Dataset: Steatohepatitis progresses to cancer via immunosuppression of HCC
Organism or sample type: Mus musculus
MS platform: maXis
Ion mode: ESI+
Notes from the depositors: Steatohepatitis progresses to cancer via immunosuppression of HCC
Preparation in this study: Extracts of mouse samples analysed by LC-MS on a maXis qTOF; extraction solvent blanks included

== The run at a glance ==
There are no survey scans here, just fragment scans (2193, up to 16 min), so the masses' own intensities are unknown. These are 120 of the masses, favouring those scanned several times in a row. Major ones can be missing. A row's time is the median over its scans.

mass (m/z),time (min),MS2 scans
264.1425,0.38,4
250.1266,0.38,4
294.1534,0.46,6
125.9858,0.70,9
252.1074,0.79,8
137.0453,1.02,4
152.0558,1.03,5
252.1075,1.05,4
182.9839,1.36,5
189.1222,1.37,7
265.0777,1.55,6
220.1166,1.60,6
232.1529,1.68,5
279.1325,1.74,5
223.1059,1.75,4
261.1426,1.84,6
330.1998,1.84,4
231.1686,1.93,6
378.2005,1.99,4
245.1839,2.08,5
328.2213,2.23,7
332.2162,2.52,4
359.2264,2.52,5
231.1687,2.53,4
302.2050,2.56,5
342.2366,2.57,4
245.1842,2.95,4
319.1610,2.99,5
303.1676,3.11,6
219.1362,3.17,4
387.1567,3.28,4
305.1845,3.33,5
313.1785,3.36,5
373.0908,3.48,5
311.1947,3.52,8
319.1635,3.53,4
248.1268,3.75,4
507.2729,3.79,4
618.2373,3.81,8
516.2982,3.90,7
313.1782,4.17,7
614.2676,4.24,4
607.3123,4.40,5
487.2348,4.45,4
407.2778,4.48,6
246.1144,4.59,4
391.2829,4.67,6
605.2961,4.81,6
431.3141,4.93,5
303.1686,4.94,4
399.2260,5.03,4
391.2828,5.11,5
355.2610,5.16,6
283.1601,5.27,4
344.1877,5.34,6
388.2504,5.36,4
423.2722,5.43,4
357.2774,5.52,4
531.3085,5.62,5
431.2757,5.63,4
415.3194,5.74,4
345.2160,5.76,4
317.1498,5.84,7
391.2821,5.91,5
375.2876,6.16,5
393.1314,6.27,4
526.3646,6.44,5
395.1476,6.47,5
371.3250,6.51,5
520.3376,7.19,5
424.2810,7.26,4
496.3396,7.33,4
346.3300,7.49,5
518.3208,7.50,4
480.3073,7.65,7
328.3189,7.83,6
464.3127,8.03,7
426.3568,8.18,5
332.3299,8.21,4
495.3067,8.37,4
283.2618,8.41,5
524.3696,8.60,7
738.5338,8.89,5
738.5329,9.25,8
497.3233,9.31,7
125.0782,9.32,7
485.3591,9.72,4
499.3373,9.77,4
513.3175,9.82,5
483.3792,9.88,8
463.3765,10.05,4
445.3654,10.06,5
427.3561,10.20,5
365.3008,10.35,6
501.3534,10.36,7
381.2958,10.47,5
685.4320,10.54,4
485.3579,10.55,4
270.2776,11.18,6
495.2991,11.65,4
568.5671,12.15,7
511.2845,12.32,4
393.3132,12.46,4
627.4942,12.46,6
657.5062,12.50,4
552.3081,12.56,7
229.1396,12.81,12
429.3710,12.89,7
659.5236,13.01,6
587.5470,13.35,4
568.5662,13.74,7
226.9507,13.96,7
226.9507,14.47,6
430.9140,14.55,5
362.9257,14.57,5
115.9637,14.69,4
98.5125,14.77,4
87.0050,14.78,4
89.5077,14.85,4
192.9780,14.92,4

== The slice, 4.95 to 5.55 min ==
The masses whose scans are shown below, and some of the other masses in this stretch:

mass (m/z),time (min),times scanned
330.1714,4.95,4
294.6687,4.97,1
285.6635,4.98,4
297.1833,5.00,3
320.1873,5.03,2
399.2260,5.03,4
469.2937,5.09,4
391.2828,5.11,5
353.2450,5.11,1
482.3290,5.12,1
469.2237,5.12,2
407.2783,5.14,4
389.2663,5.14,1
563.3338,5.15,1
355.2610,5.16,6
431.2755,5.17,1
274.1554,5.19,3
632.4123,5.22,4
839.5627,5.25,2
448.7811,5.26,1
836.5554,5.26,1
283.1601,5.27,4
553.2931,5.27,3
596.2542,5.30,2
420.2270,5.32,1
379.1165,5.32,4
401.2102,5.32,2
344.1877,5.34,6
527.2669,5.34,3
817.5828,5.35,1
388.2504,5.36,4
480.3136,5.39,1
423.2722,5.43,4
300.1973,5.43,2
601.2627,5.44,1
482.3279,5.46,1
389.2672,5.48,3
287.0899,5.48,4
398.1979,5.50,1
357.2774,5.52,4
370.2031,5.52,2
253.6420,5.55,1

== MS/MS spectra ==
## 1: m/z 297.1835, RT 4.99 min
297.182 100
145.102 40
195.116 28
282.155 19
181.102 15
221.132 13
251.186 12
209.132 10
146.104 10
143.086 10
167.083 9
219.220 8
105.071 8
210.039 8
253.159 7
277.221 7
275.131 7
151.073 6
Tentative composition C20H25O2+.

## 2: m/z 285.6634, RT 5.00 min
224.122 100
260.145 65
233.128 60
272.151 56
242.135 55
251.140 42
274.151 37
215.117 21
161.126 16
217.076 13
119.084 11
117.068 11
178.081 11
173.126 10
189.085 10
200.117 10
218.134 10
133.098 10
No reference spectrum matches. Formula: undetermined.

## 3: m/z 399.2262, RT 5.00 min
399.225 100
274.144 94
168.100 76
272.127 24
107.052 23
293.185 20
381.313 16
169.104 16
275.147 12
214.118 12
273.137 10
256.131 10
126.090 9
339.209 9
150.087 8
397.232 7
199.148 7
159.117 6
Ion C23H31N2O4+, likely [M+H]+ of C23H30N2O4; structure open.
Assigned peaks:
- 399.225 = C23H31N2O4+ (precursor)
- 293.185 = C16H25N2O3+
- 274.144 = C16H20NO3+
- 272.127 = C16H18NO3+
- 256.131 = C16H18NO2+
- 199.148 = C15H19+
- 168.100 = C9H14NO2+
- 159.117 = C12H15+
- 126.090 = C7H12NO+

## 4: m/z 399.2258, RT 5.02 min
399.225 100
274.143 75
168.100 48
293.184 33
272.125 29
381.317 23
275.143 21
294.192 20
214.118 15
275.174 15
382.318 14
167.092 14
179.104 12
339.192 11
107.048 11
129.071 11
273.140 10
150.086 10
Ion C23H31N2O4+, likely [M+H]+ of C23H30N2O4; structure open. A better scan would help confirm this.
Assigned peaks:
- 399.225 = C23H31N2O4+ (precursor)
- 339.192 = C22H27O3+ (CH4N2O lost)
- 293.184 = C16H25N2O3+
- 275.174 = C16H23N2O2+
- 275.143 = C20H19O+
- 274.143 = C16H20NO3+
- 272.125 = C16H18NO3+
- 168.100 = C9H14NO2+
- 107.048 = C7H7O+

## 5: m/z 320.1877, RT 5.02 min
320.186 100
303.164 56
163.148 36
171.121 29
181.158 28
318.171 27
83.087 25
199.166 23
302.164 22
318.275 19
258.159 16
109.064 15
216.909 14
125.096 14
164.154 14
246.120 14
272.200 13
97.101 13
Tentative composition C15H30NO4S+.

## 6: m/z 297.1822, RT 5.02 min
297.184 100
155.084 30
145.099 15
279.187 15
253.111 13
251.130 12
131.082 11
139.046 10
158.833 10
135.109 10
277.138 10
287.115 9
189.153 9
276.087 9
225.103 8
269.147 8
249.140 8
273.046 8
Tentative composition C20H25O2+. A better scan would help confirm this.

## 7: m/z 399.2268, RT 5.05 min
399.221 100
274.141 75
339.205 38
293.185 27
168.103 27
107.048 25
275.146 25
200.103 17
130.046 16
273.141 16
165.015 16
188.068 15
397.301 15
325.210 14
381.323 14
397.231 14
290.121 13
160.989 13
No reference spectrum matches. Formula: undetermined. Precursor loses C2H4O2 to 339.205.

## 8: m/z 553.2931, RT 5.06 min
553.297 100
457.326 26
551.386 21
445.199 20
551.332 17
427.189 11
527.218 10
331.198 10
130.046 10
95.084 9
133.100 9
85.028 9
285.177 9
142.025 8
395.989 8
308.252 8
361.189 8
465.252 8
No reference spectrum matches. Formula: undetermined. By mass alone: 133.100 C10H13+, 85.028 C4H5O2+.

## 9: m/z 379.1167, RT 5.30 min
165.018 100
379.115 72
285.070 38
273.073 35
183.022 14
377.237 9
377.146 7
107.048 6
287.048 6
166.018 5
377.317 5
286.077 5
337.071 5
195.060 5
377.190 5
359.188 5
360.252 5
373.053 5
Tentative composition C22H19O6+.
Assigned peaks:
- 379.115 = C22H19O6+ (precursor)
- 337.071 = C19H13O6+ (C3H6 lost)
- 273.073 = C15H13O5+
- 165.018 = C8H5O4+
- 107.048 = C7H7O+
Candidates for C22H18O6 [M+H]+, with the chance of each:
- O=C1CC(c2ccc(O)cc2)Oc2c(Cc3ccc(O)cc3)c(O)cc(O)c21 (20%)
- other (80%)

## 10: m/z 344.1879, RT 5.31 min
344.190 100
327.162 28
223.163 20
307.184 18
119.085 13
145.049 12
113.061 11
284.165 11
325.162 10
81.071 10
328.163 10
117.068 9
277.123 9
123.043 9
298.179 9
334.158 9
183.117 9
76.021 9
Tentative composition C17H30NO4S+. A better scan would help confirm this.

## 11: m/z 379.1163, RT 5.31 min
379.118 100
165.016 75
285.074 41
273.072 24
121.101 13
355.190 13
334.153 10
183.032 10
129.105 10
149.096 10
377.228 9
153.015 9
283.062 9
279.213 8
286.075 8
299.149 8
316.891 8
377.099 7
Tentative composition C22H19O6+. A better scan would help confirm this.

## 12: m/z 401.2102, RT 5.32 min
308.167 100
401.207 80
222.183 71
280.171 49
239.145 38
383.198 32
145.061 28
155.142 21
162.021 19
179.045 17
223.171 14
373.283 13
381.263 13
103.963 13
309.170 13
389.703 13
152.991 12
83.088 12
Ion C19H33N2O5S+, likely [M+H]+ of C19H32N2O5S; structure open. A better scan would help confirm this.
Assigned peaks:
- 401.207 = C19H33N2O5S+ (precursor)
- 383.198 = C19H31N2O4S+ (H2O lost)
- 308.167 = C17H26NO2S+ (C2H7NO3 lost)
- 280.171 = C16H26NOS+
- 239.145 = C14H23OS+
- 222.183 = C14H24NO+
- 179.045 = C8H7N2O3+
- 162.021 = C5H8NO3S+
- 155.142 = C10H19O+
- 145.061 = C5H9N2O3+

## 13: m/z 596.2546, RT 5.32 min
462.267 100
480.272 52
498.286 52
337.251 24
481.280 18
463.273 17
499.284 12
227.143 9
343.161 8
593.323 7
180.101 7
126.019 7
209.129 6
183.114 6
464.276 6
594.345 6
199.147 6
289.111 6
[M+H]+ of C26H45NO10S2; a weak lead is 3-Sulfocholyltaurine, CC(CCC(=O)NCCS(=O)(=O)O)C1CCC2C3C(O)CC4CC(OS(=O)(=O)O)CCC4(C)C3CC(O)C12C or something close to it.
Assigned peaks:
- 499.284 = C26H43O9+ (H3NOS2 lost)
- 498.286 = C26H44NO6S+ (H2O4S lost)
- 337.251 = C24H33O+
- 227.143 = C16H19O+
- 199.147 = C15H19+
- 180.101 = C10H14NO2+
- 126.019 = C5H4NO3+
Candidates for C26H45NO10S2 [M+H]+, with the chance of each:
- 3-Sulfocholyltaurine, CC(CCC(=O)NCCS(=O)(=O)O)C1CCC2C3C(O)CC4CC(OS(=O)(=O)O)CCC4(C)C3CC(O)C12C (32%)
- CC(CCC(=O)NCCS(=O)(=O)O)C1CCC2C3C(OS(=O)(=O)O)CC4CC(O)CCC4(C)C3CC(O)C12C (7%)
- CC(CCC(=O)NCCS(=O)(=O)O)C1CCC2C3C(OS(=O)(=O)O)C(O)C4CC(O)CCC4(C)C3CCC12C (3%)
- other (58%)

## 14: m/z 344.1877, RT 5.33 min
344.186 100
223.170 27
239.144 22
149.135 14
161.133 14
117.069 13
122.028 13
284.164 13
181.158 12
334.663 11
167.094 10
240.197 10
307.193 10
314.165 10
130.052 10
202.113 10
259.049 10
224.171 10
Tentative composition C17H30NO4S+. A better scan would help confirm this.

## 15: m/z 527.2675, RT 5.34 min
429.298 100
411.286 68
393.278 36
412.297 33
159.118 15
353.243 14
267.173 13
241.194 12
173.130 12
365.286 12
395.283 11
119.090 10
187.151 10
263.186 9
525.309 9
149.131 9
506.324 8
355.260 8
Tentative composition C27H43O8S+.
Assigned peaks:
- 429.298 = C27H41O4+ (H2O4S lost)
- 393.278 = C24H41O2S+
- 355.260 = C24H35O2+
- 353.243 = C24H33O2+
- 267.173 = C19H23O+
- 263.186 = C13H27O5+
- 241.194 = C18H25+
- 187.151 = C11H23S+
- 149.131 = C11H17+

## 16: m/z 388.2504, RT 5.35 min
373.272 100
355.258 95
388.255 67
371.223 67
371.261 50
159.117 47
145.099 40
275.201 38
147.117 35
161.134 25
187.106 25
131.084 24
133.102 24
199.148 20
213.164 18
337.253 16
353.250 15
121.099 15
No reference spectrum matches. Formula: undetermined. Precursor loses NH3 to 371.223. By mass alone: 159.117 C12H15+, 147.117 C11H15+, 133.102 C10H13+.

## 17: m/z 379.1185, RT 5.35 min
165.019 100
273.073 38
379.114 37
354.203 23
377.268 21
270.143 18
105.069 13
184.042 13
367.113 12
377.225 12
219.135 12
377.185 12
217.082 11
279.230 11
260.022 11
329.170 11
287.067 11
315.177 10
Tentative composition C22H19O6+. A better scan would help confirm this.

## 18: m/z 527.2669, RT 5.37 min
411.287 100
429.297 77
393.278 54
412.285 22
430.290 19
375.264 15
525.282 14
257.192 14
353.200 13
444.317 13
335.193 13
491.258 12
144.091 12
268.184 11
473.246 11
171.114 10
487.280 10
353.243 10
Tentative composition C27H43O8S+. A better scan would help confirm this.
Assigned peaks:
- 491.258 = C27H39O8+
- 429.297 = C27H41O4+ (H2O4S lost)
- 411.287 = C24H43O3S+
- 393.278 = C24H41O2S+
- 353.243 = C24H33O2+
- 353.200 = C16H33O6S+
- 257.192 = C15H29OS+

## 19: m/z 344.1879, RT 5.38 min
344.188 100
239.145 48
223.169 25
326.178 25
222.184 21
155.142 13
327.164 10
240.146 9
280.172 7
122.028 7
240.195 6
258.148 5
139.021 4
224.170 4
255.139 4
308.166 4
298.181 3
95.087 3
Ion C17H30NO4S+, likely [M+H]+ of C17H29NO4S; structure open.
Assigned peaks:
- 344.188 = C17H30NO4S+ (precursor)
- 327.164 = C17H27O4S+ (NH3 lost)
- 326.178 = C17H28NO3S+ (H2O lost)
- 308.166 = C17H26NO2S+ (2 H2O lost)
- 298.181 = C16H28NO2S+ (CH2O2 lost)
- 280.172 = C16H26NOS+ (CH2O2 + H2O lost)
- 258.148 = C16H20NO2+
- 255.139 = C14H23O2S+ (C3H7NO2 lost)
- 240.195 = C14H26NO2+
- 239.145 = C14H23OS+
- 223.169 = C14H23O2+
- 222.184 = C14H24NO+
- 155.142 = C10H19O+
- 139.021 = C7H7OS+
- 122.028 = C3H8NO2S+

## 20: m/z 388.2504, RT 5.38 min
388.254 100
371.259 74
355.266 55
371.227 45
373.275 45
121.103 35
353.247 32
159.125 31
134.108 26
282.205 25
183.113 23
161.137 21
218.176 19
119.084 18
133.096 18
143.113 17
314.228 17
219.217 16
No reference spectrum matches. Formula: undetermined. By mass alone: 133.096 C5H13N2O2+.

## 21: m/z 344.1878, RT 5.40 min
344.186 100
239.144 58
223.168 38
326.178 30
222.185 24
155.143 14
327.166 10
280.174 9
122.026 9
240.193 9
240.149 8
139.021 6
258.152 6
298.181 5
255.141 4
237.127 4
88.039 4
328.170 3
Ion C17H30NO4S+, likely [M+H]+ of C17H29NO4S; structure open.
Assigned peaks:
- 344.186 = C17H30NO4S+ (precursor)
- 326.178 = C17H28NO3S+ (H2O lost)
- 298.181 = C16H28NO2S+ (CH2O2 lost)
- 280.174 = C16H26NOS+ (CH2O2 + H2O lost)
- 258.152 = C13H24NO2S+ (C4H6O2 lost)
- 255.141 = C14H23O2S+ (C3H7NO2 lost)
- 240.193 = C14H26NO2+
- 239.144 = C14H23OS+
- 223.168 = C14H23O2+
- 222.185 = C14H24NO+
- 155.143 = C10H19O+
- 139.021 = C7H7OS+
- 122.026 = C3H8NO2S+
- 88.039 = C3H6NO2+

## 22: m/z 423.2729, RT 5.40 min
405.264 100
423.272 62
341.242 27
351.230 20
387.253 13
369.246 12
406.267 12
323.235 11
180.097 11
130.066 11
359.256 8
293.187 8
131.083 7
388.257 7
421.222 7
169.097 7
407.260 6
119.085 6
Ion C24H39O6+, likely [M+H]+ of C24H38O6; structure open.
Assigned peaks:
- 423.272 = C24H39O6+ (precursor)
- 405.264 = C24H37O5+ (H2O lost)
- 387.253 = C24H35O4+ (2 H2O lost)
- 359.256 = C23H35O3+ (CH2O2 + H2O lost)
- 351.230 = C24H31O2+
- 323.235 = C23H31O+
- 293.187 = C21H25O+
- 119.085 = C9H11+

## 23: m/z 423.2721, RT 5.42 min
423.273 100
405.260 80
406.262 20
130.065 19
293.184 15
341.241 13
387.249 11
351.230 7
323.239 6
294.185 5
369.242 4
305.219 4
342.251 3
Ion C24H39O6+, likely [M+H]+ of C24H38O6; structure open.
Assigned peaks:
- 423.273 = C24H39O6+ (precursor)
- 405.260 = C24H37O5+ (H2O lost)
- 387.249 = C24H35O4+ (2 H2O lost)
- 369.242 = C24H33O3+ (3 H2O lost)
- 351.230 = C24H31O2+
- 323.239 = C16H35O6+

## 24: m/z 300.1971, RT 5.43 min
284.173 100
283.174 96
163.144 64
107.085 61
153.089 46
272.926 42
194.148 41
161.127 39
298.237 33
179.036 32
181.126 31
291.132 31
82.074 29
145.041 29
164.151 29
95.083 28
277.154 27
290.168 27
Tentative composition C16H30NO2S+. A better scan would help confirm this. Some main peaks are unassigned, so the spectrum may be mixed.

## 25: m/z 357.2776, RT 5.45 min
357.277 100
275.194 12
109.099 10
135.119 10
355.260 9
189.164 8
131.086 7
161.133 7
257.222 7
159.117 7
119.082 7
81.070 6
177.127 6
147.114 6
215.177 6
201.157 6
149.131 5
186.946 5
Ion formula C24H37O2+; adduct and structure open.

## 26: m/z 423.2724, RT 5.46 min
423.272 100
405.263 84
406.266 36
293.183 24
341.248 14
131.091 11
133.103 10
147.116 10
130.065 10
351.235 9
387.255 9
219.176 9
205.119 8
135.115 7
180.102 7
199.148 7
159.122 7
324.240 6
Ion formula C24H39O6+; adduct and structure open.

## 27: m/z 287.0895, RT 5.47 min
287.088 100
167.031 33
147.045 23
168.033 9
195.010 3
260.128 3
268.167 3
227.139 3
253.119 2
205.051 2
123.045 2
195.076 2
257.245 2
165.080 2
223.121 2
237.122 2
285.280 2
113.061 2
Ion formula C16H15O5+; adduct and structure open. A better scan would help confirm this.

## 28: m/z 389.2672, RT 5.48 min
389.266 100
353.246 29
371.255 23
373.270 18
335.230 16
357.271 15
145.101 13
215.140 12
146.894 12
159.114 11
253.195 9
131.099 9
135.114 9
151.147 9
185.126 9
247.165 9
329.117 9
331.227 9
Ion formula C24H37O4+; adduct and structure open. May be an in-source fragment.

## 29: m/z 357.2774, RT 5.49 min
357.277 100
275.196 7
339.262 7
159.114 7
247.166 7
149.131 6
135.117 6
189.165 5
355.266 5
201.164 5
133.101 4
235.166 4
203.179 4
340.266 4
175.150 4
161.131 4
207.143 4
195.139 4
Ion formula C24H37O2+; adduct and structure open.

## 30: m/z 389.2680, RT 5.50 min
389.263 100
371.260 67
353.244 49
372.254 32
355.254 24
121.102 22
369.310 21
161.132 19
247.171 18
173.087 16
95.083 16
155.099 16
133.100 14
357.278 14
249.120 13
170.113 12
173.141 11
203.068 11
Ion formula C24H37O4+; adduct and structure open. May be an in-source fragment.

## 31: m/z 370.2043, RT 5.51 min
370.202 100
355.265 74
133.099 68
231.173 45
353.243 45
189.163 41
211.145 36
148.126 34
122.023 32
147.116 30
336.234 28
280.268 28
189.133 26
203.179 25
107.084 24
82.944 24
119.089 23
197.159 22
Tentative composition C19H32NO4S+. The call may need more than this one scan.

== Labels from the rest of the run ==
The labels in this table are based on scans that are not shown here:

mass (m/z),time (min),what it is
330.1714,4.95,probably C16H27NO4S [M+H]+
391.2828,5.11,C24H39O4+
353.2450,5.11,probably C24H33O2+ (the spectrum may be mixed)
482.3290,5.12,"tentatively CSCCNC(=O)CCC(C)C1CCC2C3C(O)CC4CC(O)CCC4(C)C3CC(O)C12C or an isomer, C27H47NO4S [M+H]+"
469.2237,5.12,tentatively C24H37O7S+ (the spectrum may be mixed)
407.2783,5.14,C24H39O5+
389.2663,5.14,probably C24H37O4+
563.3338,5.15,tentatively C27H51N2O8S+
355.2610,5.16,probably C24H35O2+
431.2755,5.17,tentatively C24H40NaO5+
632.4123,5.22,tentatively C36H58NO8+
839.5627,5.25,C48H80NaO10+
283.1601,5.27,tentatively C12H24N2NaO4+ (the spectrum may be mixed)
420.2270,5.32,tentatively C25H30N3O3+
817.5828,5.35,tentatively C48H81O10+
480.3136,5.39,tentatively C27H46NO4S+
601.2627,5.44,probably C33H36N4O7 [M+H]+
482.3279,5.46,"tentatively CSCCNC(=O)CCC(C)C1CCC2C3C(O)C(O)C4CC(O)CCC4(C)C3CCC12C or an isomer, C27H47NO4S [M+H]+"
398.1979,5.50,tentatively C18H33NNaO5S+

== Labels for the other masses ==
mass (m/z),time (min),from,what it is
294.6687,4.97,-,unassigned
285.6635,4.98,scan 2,unassigned
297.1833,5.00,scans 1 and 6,tentatively C20H25O2+
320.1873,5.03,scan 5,tentatively C15H30NO4S+
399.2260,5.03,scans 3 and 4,probably C23H30N2O4 [M+H]+
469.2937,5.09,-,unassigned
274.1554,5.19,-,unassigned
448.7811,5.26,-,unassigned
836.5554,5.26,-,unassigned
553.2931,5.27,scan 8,unassigned
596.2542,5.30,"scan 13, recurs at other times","tentatively 3-Sulfocholyltaurine or an isomer, C26H45NO10S2 [M+H]+ (perhaps background, or a peak's tail)"
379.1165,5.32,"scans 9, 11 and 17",tentatively C22H19O6+
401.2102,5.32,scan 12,probably C19H32N2O5S [M+H]+
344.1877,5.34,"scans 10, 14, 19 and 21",probably C17H29NO4S [M+H]+
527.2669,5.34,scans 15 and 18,tentatively C27H43O8S+
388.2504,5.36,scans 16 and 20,unassigned
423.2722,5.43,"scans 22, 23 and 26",probably C24H38O6 [M+H]+
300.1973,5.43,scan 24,tentatively C16H30NO2S+ (the spectrum may be mixed)
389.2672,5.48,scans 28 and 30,probably C24H37O4+
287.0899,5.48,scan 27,probably C16H15O5+
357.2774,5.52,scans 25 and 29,probably C24H37O2+
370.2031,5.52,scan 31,tentatively C19H32NO4S+
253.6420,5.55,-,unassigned